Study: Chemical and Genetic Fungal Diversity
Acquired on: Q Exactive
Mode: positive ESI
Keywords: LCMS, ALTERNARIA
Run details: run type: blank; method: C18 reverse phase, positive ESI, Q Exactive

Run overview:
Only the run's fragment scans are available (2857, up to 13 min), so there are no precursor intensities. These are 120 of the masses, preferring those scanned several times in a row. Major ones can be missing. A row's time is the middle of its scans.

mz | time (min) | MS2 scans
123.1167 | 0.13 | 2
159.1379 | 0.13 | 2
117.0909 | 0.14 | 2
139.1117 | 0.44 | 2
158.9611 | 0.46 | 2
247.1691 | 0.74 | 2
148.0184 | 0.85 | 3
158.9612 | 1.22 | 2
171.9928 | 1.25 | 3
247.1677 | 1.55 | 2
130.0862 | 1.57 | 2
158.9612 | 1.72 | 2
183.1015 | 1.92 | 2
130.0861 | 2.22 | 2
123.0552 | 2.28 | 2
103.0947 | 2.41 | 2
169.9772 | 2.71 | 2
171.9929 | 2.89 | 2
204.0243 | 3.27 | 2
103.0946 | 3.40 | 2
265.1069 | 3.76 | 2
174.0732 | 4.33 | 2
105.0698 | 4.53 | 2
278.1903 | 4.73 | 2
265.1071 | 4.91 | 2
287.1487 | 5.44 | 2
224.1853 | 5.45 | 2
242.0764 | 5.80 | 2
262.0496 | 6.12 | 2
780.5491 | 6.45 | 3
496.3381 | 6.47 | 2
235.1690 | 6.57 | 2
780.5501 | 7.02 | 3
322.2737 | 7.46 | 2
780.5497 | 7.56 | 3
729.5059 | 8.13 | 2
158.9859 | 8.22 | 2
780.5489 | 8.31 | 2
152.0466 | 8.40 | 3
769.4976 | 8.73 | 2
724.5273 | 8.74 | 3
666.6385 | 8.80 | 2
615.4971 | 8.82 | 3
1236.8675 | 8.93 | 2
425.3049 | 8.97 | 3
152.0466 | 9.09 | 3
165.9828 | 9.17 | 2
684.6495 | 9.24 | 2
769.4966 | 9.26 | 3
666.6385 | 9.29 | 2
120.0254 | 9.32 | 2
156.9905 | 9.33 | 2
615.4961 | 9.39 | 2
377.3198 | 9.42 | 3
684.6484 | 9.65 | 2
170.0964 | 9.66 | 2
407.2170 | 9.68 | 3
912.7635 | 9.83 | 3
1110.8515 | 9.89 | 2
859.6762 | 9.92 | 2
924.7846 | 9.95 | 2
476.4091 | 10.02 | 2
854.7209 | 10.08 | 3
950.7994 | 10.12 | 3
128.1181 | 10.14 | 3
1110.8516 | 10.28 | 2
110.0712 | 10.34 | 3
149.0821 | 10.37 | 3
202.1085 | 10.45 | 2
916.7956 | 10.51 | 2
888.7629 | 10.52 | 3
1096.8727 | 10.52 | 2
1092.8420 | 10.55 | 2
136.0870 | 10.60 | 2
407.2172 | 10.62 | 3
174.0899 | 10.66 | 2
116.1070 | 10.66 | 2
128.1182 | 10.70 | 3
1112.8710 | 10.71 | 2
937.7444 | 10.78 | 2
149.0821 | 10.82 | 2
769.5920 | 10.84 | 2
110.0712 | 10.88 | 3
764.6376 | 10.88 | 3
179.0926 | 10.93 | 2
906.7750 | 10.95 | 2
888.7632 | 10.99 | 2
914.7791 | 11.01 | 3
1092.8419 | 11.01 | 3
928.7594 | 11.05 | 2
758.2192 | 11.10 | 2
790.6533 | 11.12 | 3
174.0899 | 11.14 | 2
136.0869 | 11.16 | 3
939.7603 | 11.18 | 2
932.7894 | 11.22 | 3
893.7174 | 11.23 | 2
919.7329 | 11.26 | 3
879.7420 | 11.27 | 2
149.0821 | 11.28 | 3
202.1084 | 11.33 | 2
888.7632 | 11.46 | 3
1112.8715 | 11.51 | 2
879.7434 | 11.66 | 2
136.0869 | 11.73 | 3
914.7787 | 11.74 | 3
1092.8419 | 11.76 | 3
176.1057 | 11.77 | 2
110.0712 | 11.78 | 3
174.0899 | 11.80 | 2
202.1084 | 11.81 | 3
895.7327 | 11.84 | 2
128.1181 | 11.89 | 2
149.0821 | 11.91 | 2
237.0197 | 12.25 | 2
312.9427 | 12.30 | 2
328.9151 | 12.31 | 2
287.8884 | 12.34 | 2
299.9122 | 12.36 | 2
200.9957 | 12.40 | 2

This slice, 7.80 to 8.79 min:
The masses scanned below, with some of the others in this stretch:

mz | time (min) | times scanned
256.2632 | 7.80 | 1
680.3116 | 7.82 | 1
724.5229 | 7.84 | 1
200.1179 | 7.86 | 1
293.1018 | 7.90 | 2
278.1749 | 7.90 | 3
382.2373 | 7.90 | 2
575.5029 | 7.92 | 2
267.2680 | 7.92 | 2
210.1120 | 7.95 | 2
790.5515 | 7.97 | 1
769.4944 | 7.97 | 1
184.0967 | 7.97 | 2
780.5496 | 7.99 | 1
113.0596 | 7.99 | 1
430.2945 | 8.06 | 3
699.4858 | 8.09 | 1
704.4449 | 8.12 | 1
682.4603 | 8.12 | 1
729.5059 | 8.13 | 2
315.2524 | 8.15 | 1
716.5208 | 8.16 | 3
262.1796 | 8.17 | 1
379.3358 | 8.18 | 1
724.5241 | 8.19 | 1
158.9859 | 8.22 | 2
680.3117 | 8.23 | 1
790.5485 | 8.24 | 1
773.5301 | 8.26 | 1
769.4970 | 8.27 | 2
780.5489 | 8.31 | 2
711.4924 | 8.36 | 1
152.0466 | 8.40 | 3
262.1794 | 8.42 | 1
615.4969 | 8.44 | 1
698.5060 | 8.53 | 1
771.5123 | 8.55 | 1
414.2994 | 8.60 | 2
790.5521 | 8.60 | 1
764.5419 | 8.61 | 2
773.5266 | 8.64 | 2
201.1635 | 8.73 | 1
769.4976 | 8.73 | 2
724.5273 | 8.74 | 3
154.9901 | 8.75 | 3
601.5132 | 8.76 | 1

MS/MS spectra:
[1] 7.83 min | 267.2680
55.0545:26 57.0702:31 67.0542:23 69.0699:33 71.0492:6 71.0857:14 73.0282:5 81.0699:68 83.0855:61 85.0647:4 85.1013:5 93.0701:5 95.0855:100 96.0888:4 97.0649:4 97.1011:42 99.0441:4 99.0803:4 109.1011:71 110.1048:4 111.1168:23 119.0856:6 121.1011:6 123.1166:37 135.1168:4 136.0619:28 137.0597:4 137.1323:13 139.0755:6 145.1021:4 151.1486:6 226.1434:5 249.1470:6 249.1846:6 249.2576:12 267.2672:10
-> Tentatively the lipid FOH 18:2 (C18H34O, [M+H]+).
Peak formulas, by exact mass:
  267.2672 C18H35O+ (precursor)
  249.2576 C18H33+
  151.1486 C11H19+
  137.1323 C10H17+
  123.1166 C9H15+
  121.1011 C9H13+
  111.1168 C8H15+
  109.1011 C8H13+
  99.0803 C6H11O+
  97.1011 C7H13+
  95.0855 C7H11+
  93.0701 C7H9+
  85.1013 C6H13+
  85.0647 C5H9O+
  83.0855 C6H11+
  81.0699 C6H9+
  71.0857 C5H11+
  71.0492 C4H7O+
  69.0699 C5H9+
  67.0542 C5H7+
  57.0702 C4H9+
  55.0545 C4H7+

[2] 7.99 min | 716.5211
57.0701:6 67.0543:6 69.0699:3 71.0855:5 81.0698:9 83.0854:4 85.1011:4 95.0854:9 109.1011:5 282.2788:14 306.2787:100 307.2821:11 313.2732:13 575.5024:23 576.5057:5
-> [M+H]+ of PE 34:2, C39H74NO8P.
Peak formulas, by exact mass:
  575.5024 C37H67O4+
  313.2732 C19H37O3+
  306.2787 C20H36NO+
  282.2788 C18H36NO+
  109.1011 C8H13+
  95.0854 C7H11+
  81.0698 C6H9+
  71.0855 C5H11+
  67.0543 C5H7+
  57.0701 C4H9+

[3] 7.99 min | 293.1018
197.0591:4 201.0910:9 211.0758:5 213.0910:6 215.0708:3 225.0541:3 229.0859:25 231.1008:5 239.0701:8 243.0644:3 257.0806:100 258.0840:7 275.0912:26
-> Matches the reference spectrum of Altenuene. Formula C15H16O6, ion [M+H]+, structure COc1cc(O)c2c(c1)C1=CC(O)C(O)CC1(C)OC2=O. Regioisomers cannot be ruled out by MS2. (Benzopyrans).
Peak formulas, by exact mass:
  275.0912 C15H15O5+
  257.0806 C15H13O4+
  239.0701 C15H11O3+
  231.1008 C14H15O3+
  229.0859 C14H13O3+
  225.0541 C14H9O3+
  215.0708 C13H11O3+
  213.0910 C14H13O2+
  211.0758 C14H11O2+
  201.0910 C13H13O2+
  197.0591 C13H9O2+

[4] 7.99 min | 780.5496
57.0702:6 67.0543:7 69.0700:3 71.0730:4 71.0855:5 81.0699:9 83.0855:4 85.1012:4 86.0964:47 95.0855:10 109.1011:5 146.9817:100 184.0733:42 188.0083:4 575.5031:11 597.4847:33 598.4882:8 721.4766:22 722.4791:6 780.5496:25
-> C42H80NNaO8P+; most likely C42H80NO8P as [M+Na]+. No structure assigned. Likely class: Glycerophospholipids.
Peak formulas, by exact mass:
  780.5496 C42H80NNaO8P+ (precursor)
  721.4766 C39H71NaO8P+
  575.5031 C37H67O4+
  146.9817 C2H5NaO4P+
  109.1011 C8H13+
  95.0855 C7H11+
  86.0964 C5H12N+
  81.0699 C6H9+
  71.0855 C5H11+
  67.0543 C5H7+
  57.0702 C4H9+

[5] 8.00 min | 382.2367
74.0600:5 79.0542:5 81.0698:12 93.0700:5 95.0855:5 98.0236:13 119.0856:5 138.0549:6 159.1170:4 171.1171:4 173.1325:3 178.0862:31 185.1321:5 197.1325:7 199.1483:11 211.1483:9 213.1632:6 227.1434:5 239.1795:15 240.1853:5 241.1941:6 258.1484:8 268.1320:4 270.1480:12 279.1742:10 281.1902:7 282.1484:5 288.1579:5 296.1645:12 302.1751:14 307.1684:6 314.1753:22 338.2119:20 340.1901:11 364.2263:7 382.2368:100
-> Composition C24H32NO3+; not identified further.
Peak formulas, by exact mass:
  382.2368 C24H32NO3+ (precursor)
  364.2263 C24H30NO2+
  340.1901 C21H26NO3+
  338.2119 C22H28NO2+
  314.1753 C19H24NO3+
  307.1684 C21H23O2+
  302.1751 C18H24NO3+
  296.1645 C19H22NO2+
  282.1484 C18H20NO2+
  281.1902 C20H25O+
  279.1742 C20H23O+
  270.1480 C17H20NO2+
  258.1484 C16H20NO2+
  241.1941 C18H25+
  239.1795 C18H23+
  227.1434 C16H19O+
  213.1632 C16H21+
  211.1483 C16H19+
  199.1483 C15H19+
  197.1325 C15H17+
  185.1321 C14H17+
  178.0862 C10H12NO2+
  173.1325 C13H17+
  171.1171 C13H15+
  159.1170 C12H15+
  138.0549 C7H8NO2+
  119.0856 C9H11+
  98.0236 C4H4NO2+
  95.0855 C7H11+
  93.0700 C7H9+
  81.0698 C6H9+
  79.0542 C6H7+
  74.0600 C3H8NO+

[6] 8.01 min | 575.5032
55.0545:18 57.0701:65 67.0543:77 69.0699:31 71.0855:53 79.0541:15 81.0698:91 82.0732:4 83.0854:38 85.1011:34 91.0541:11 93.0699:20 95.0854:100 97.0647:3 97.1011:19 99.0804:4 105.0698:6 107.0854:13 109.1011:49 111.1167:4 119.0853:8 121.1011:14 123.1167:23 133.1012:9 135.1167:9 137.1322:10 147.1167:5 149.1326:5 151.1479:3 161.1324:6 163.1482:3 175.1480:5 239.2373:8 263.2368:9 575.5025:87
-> Composition C37H67O4+; not identified further. Likely class: Glycerolipids.
Peak formulas, by exact mass:
  575.5025 C37H67O4+ (precursor)
  263.2368 C18H31O+
  239.2373 C16H31O+
  175.1480 C13H19+
  161.1324 C12H17+
  149.1326 C11H17+
  147.1167 C11H15+
  137.1322 C10H17+
  135.1167 C10H15+
  133.1012 C10H13+
  123.1167 C9H15+
  121.1011 C9H13+
  119.0853 C9H11+
  109.1011 C8H13+
  107.0854 C8H11+
  105.0698 C8H9+
  97.1011 C7H13+
  95.0854 C7H11+
  93.0699 C7H9+
  91.0541 C7H7+
  85.1011 C6H13+
  83.0854 C6H11+
  81.0698 C6H9+
  79.0541 C6H7+
  71.0855 C5H11+
  69.0699 C5H9+
  67.0543 C5H7+
  57.0701 C4H9+
  55.0545 C4H7+

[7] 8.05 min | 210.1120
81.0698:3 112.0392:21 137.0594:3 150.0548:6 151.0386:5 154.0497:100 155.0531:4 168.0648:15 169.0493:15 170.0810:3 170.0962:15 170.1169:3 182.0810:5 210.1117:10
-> C11H16NO3+; most likely C11H15NO3 as [M+H]+. No structure assigned.
Peak formulas, by exact mass:
  210.1117 C11H16NO3+ (precursor)
  182.0810 C9H12NO3+
  168.0648 C8H10NO3+
  154.0497 C7H8NO3+
  151.0386 C8H7O3+
  150.0548 C8H8NO2+
  112.0392 C5H6NO2+

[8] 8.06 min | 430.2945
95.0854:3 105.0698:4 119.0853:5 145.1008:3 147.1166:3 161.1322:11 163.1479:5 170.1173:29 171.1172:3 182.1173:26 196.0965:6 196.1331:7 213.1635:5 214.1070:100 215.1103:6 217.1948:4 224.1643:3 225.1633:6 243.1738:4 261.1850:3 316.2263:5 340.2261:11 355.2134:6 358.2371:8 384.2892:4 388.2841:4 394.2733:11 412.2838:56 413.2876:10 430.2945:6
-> C26H39NO4, [M+H]+, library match (level 2). SMILES CCC(C)c1c(O)c(C(=O)C2C3C(C)CC(C)CC3C=CC2C2(C)OC2C)c(O)n1C.
Peak formulas, by exact mass:
  430.2945 C26H40NO4+ (precursor)
  412.2838 C26H38NO3+
  394.2733 C26H36NO2+
  388.2841 C24H38NO3+
  384.2892 C25H38NO2+
  358.2371 C22H32NO3+ (*C1C=CC2CC(C)CC(C)C2C1C(=O)c1c(O)c(C(C)CC)n(C)c1O)
  340.2261 C22H30NO2+
  316.2263 C20H30NO2+
  261.1850 C17H25O2+ (*C(=O)C1C2C(C)CC(C)CC2C=CC1C1(C)OC1C)
  243.1738 C17H23O+
  225.1633 C17H21+
  224.1643 C13H22NO2+
  217.1948 C16H25+
  214.1070 C10H16NO4+
  213.1635 C16H21+
  196.1331 C11H18NO2+
  196.0965 C10H14NO3+ (*C(=O)c1c(O)c(C(C)CC)n(C)c1O)
  182.1173 C10H16NO2+
  171.1172 C13H15+
  170.1173 C9H16NO2+ (*c1c(O)c(C(C)CC)n(C)c1O)
  163.1479 C12H19+
  161.1322 C12H17+
  147.1166 C11H15+
  145.1008 C11H13+
  119.0853 C9H11+
  105.0698 C8H9+
  95.0854 C7H11+

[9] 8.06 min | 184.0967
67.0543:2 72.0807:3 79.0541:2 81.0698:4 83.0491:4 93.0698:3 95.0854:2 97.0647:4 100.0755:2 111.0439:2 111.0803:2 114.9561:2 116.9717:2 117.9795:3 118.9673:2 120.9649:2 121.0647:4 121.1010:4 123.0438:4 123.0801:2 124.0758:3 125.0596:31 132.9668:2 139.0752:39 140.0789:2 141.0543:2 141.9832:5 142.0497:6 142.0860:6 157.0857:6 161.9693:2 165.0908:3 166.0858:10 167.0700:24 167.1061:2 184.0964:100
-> Composition C9H14NO3+; not identified further.
Peak formulas, by exact mass:
  184.0964 C9H14NO3+ (precursor)
  167.0700 C9H11O3+
  166.0858 C9H12NO2+
  157.0857 C8H13O3+
  142.0860 C7H12NO2+
  142.0497 C6H8NO3+
  141.0543 C7H9O3+
  139.0752 C8H11O2+
  125.0596 C7H9O2+
  124.0758 C7H10NO+
  123.0801 C8H11O+
  123.0438 C7H7O2+
  121.0647 C8H9O+
  111.0803 C7H11O+
  111.0439 C6H7O2+
  100.0755 C5H10NO+
  97.0647 C6H9O+
  95.0854 C7H11+
  93.0698 C7H9+
  83.0491 C5H7O+
  81.0698 C6H9+
  79.0541 C6H7+
  72.0807 C4H10N+
  67.0543 C5H7+

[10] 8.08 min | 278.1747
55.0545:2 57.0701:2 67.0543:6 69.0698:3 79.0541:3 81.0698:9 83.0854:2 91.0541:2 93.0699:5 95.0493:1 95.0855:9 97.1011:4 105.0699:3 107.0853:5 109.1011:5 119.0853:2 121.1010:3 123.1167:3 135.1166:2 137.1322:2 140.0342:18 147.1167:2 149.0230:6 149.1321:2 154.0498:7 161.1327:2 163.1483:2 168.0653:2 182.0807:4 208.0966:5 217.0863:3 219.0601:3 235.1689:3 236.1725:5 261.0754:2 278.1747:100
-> C16H24NO3+; most likely C16H23NO3 as [M+H]+. No structure assigned.
Ranked candidates for C16H23NO3 [M+H]+:
  Cordypyridone B, C=CC1(C)CC(C)CC(C)C1c1c(O)ccn(O)c1=O (0.18)
  CC1CC(C)C2c3c(ccn(O)c3=O)OC(C)C2(C)C1 (0.08)
  Asperpyridone A, COn1ccc2c(c1=O)C1C(C)CC(C)CC1C(C)O2 (0.04)
  Hypocrellutin A, CC1CC(C)C2c3c(ccn(O)c3=O)OC(C)(C1)C2C (0.04)
  Methyl pyridoxatin, C=CC1CC(C)CC(C)C1c1c(O)ccn(OC)c1=O (0.03)
  none of these (0.63)
Peak formulas, by exact mass:
  278.1747 C16H24NO3+ (precursor)
  235.1689 C15H23O2+
  208.0966 C11H14NO3+
  182.0807 C9H12NO3+
  168.0653 C8H10NO3+
  163.1483 C12H19+
  161.1327 C12H17+
  154.0498 C7H8NO3+
  149.1321 C11H17+
  149.0230 C8H5O3+
  147.1167 C11H15+
  140.0342 C6H6NO3+
  137.1322 C10H17+
  135.1166 C10H15+
  123.1167 C9H15+
  121.1010 C9H13+
  119.0853 C9H11+
  109.1011 C8H13+
  107.0853 C8H11+
  105.0699 C8H9+
  97.1011 C7H13+
  95.0855 C7H11+
  95.0493 C6H7O+
  93.0699 C7H9+
  91.0541 C7H7+
  83.0854 C6H11+
  81.0698 C6H9+
  79.0541 C6H7+
  69.0698 C5H9+
  67.0543 C5H7+
  57.0701 C4H9+
  55.0545 C4H7+

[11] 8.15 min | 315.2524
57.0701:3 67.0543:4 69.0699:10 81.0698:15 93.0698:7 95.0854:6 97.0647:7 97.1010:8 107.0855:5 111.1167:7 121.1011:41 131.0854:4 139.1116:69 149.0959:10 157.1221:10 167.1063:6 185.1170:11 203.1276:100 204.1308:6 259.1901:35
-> Dibutyl sebacate, C18H34O4, [M+H]+, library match (level 2). SMILES CCCCOC(=O)CCCCCCCCC(=O)OCCCC. Class: Fatty Acyls.
Peak formulas, by exact mass:
  259.1901 C14H27O4+ (*OC(=O)CCCCCCCCC(=O)OCCCC)
  203.1276 C10H19O4+
  185.1170 C10H17O3+
  167.1063 C10H15O2+
  157.1221 C9H17O2+ (*CCCCC(=O)OCCCC)
  149.0959 C10H13O+
  139.1116 C9H15O+
  131.0854 C10H11+
  121.1011 C9H13+
  111.1167 C8H15+
  107.0855 C8H11+
  97.1010 C7H13+
  97.0647 C6H9O+
  95.0854 C7H11+
  93.0698 C7H9+
  81.0698 C6H9+
  69.0699 C5H9+
  67.0543 C5H7+
  57.0701 C4H9+ (*CCCC)

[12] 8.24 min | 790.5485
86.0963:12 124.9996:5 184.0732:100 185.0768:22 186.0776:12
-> Tentative composition C42H79NO10P+. The selected precursor is its M+2 isotope peak.

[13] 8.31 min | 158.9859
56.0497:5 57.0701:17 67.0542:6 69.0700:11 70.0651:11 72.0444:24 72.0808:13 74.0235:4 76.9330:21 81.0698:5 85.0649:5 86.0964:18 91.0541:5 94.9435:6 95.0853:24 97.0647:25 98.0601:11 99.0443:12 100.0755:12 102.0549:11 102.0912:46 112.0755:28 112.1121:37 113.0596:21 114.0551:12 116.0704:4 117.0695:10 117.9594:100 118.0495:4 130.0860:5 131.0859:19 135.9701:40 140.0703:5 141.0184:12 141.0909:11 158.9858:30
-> Unassigned.

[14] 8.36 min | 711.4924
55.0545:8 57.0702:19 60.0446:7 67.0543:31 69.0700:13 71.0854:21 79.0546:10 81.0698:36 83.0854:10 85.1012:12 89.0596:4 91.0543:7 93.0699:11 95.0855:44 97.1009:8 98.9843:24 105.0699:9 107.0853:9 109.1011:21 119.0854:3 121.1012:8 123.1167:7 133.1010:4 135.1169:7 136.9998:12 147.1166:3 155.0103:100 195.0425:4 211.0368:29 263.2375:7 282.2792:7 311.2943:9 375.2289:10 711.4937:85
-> Fragments with one fitting formula: 135.1169 C10H15+, 123.1167 C9H15+, 121.1012 C9H13+, 109.1011 C8H13+, 107.0853 C8H11+, 105.0699 C8H9+, 97.1009 C7H13+, 95.0855 C7H11+, 93.0699 C7H9+, 91.0543 C7H7+, 85.1012 C6H13+, 83.0854 C6H11+, 81.0698 C6H9+, 79.0546 C6H7+, 71.0854 C5H11+, 69.0700 C5H9+, 67.0543 C5H7+, 60.0446 C2H6NO+, 57.0702 C4H9+, 55.0545 C4H7+. Tentative formulas, best first: C38H73NaO8P+, score 0.16.

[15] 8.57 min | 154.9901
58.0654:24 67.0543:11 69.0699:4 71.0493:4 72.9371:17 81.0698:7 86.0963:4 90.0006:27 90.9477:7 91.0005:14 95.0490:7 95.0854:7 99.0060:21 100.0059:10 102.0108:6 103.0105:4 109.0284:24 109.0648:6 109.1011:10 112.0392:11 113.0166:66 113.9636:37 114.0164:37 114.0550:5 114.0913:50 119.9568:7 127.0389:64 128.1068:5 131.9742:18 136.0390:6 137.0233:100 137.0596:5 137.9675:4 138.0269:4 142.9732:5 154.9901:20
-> Unknown.

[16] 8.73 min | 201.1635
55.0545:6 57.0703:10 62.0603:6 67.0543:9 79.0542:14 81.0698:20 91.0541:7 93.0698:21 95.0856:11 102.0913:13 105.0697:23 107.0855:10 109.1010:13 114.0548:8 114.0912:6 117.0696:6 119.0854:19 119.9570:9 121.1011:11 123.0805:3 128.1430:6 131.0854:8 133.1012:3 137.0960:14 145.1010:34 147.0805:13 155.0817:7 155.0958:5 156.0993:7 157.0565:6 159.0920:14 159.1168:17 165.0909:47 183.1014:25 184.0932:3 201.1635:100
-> Tentative composition C15H21+.
Peak formulas, by exact mass:
  201.1635 C15H21+ (precursor)
  159.1168 C12H15+
  145.1010 C11H13+
  133.1012 C10H13+
  131.0854 C10H11+
  121.1011 C9H13+
  119.0854 C9H11+
  117.0696 C9H9+
  109.1010 C8H13+
  107.0855 C8H11+
  105.0697 C8H9+
  95.0856 C7H11+
  93.0698 C7H9+
  91.0541 C7H7+
  81.0698 C6H9+
  79.0542 C6H7+
  67.0543 C5H7+
  57.0703 C4H9+
  55.0545 C4H7+

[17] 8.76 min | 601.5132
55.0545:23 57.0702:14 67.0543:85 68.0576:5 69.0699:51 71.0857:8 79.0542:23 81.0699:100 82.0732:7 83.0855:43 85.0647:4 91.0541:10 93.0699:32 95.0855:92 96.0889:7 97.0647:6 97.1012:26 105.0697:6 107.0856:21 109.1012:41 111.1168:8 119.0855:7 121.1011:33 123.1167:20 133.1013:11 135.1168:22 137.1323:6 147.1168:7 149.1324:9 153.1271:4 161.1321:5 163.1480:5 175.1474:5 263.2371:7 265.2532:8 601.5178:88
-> Fragments with one fitting formula: 163.1480 C12H19+, 161.1321 C12H17+, 149.1324 C11H17+, 147.1168 C11H15+, 137.1323 C10H17+, 135.1168 C10H15+, 133.1013 C10H13+, 123.1167 C9H15+, 121.1011 C9H13+, 119.0855 C9H11+, 111.1168 C8H15+, 109.1012 C8H13+, 107.0856 C8H11+, 105.0697 C8H9+, 97.1012 C7H13+, 97.0647 C6H9O+, 95.0855 C7H11+, 93.0699 C7H9+, 91.0541 C7H7+, 83.0855 C6H11+, 81.0699 C6H9+, 79.0542 C6H7+, 71.0857 C5H11+, 69.0699 C5H9+, 67.0543 C5H7+, 57.0702 C4H9+, 55.0545 C4H7+. Tentative formulas, best first: C34H69N2O6+, score 0.49.

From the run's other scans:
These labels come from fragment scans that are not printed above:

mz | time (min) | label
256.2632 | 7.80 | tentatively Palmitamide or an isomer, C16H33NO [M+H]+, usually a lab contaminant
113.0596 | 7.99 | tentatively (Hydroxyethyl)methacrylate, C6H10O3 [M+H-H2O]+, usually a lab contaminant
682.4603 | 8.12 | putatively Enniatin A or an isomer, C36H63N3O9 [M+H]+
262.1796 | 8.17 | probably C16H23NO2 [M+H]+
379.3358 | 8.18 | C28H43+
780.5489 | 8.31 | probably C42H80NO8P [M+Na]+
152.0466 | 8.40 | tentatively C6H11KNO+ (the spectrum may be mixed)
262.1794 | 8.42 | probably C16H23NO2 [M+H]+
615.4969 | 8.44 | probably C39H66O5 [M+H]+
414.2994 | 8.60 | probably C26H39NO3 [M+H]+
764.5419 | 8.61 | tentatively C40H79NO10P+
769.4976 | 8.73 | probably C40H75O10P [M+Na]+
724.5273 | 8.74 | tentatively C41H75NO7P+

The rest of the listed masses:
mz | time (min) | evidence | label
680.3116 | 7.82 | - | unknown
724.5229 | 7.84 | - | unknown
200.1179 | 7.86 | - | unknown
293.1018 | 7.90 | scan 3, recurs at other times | putatively Altenuene, C15H16O6 [M+H]+ (perhaps background, or a peak's tail)
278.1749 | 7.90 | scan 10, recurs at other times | probably C16H23NO3 [M+H]+ (perhaps background, or a peak's tail)
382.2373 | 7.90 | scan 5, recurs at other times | C24H32NO3+ (perhaps background, or a peak's tail)
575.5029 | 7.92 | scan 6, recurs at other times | C37H67O4+ (perhaps background, or a peak's tail)
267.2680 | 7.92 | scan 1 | tentatively FOH 18:2, C18H34O [M+H]+
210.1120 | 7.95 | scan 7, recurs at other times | probably C11H15NO3 [M+H]+ (perhaps background, or a peak's tail)
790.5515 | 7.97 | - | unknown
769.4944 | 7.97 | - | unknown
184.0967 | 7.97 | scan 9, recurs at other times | C9H14NO3+ (perhaps background, or a peak's tail)
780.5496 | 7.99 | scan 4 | probably C42H80NO8P [M+Na]+
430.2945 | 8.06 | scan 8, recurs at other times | putatively CCC(C)c1c(O)c(C(=O)C2C3C(C)CC(C)CC3C=CC2C2(C)OC2C)c(O)n1C, C26H39NO4 [M+H]+ (perhaps background, or a peak's tail)
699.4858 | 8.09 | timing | probably [M+NH4]+ of the molecule that gives 682.4603 (putatively Enniatin A or an isomer)
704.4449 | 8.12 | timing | probably [M+Na]+ of the molecule that gives 682.4603 (putatively Enniatin A or an isomer)
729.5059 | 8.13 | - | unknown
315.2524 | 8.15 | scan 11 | putatively Dibutyl sebacate, C18H34O4 [M+H]+, usually a lab contaminant
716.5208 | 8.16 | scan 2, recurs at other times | PE 34:2, C39H74NO8P [M+H]+ (perhaps background, or a peak's tail)
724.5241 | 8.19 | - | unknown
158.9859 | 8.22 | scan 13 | unknown
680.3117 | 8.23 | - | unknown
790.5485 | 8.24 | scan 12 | perhaps an isotope peak of C42H79NO10P+
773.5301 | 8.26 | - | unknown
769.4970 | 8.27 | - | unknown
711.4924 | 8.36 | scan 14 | unknown
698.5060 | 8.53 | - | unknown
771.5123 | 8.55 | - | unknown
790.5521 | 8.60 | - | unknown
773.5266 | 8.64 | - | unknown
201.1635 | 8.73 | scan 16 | tentatively C15H21+
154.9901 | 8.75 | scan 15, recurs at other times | unknown (perhaps background, or a peak's tail)
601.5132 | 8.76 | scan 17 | unknown

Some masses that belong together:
- At 8.12 min, 3 masses probably come from one molecule, putatively Enniatin A or an isomer (C36H63N3O9): 682.4603 [M+H]+, 704.4449 [M+Na]+ and 699.4858 [M+NH4]+.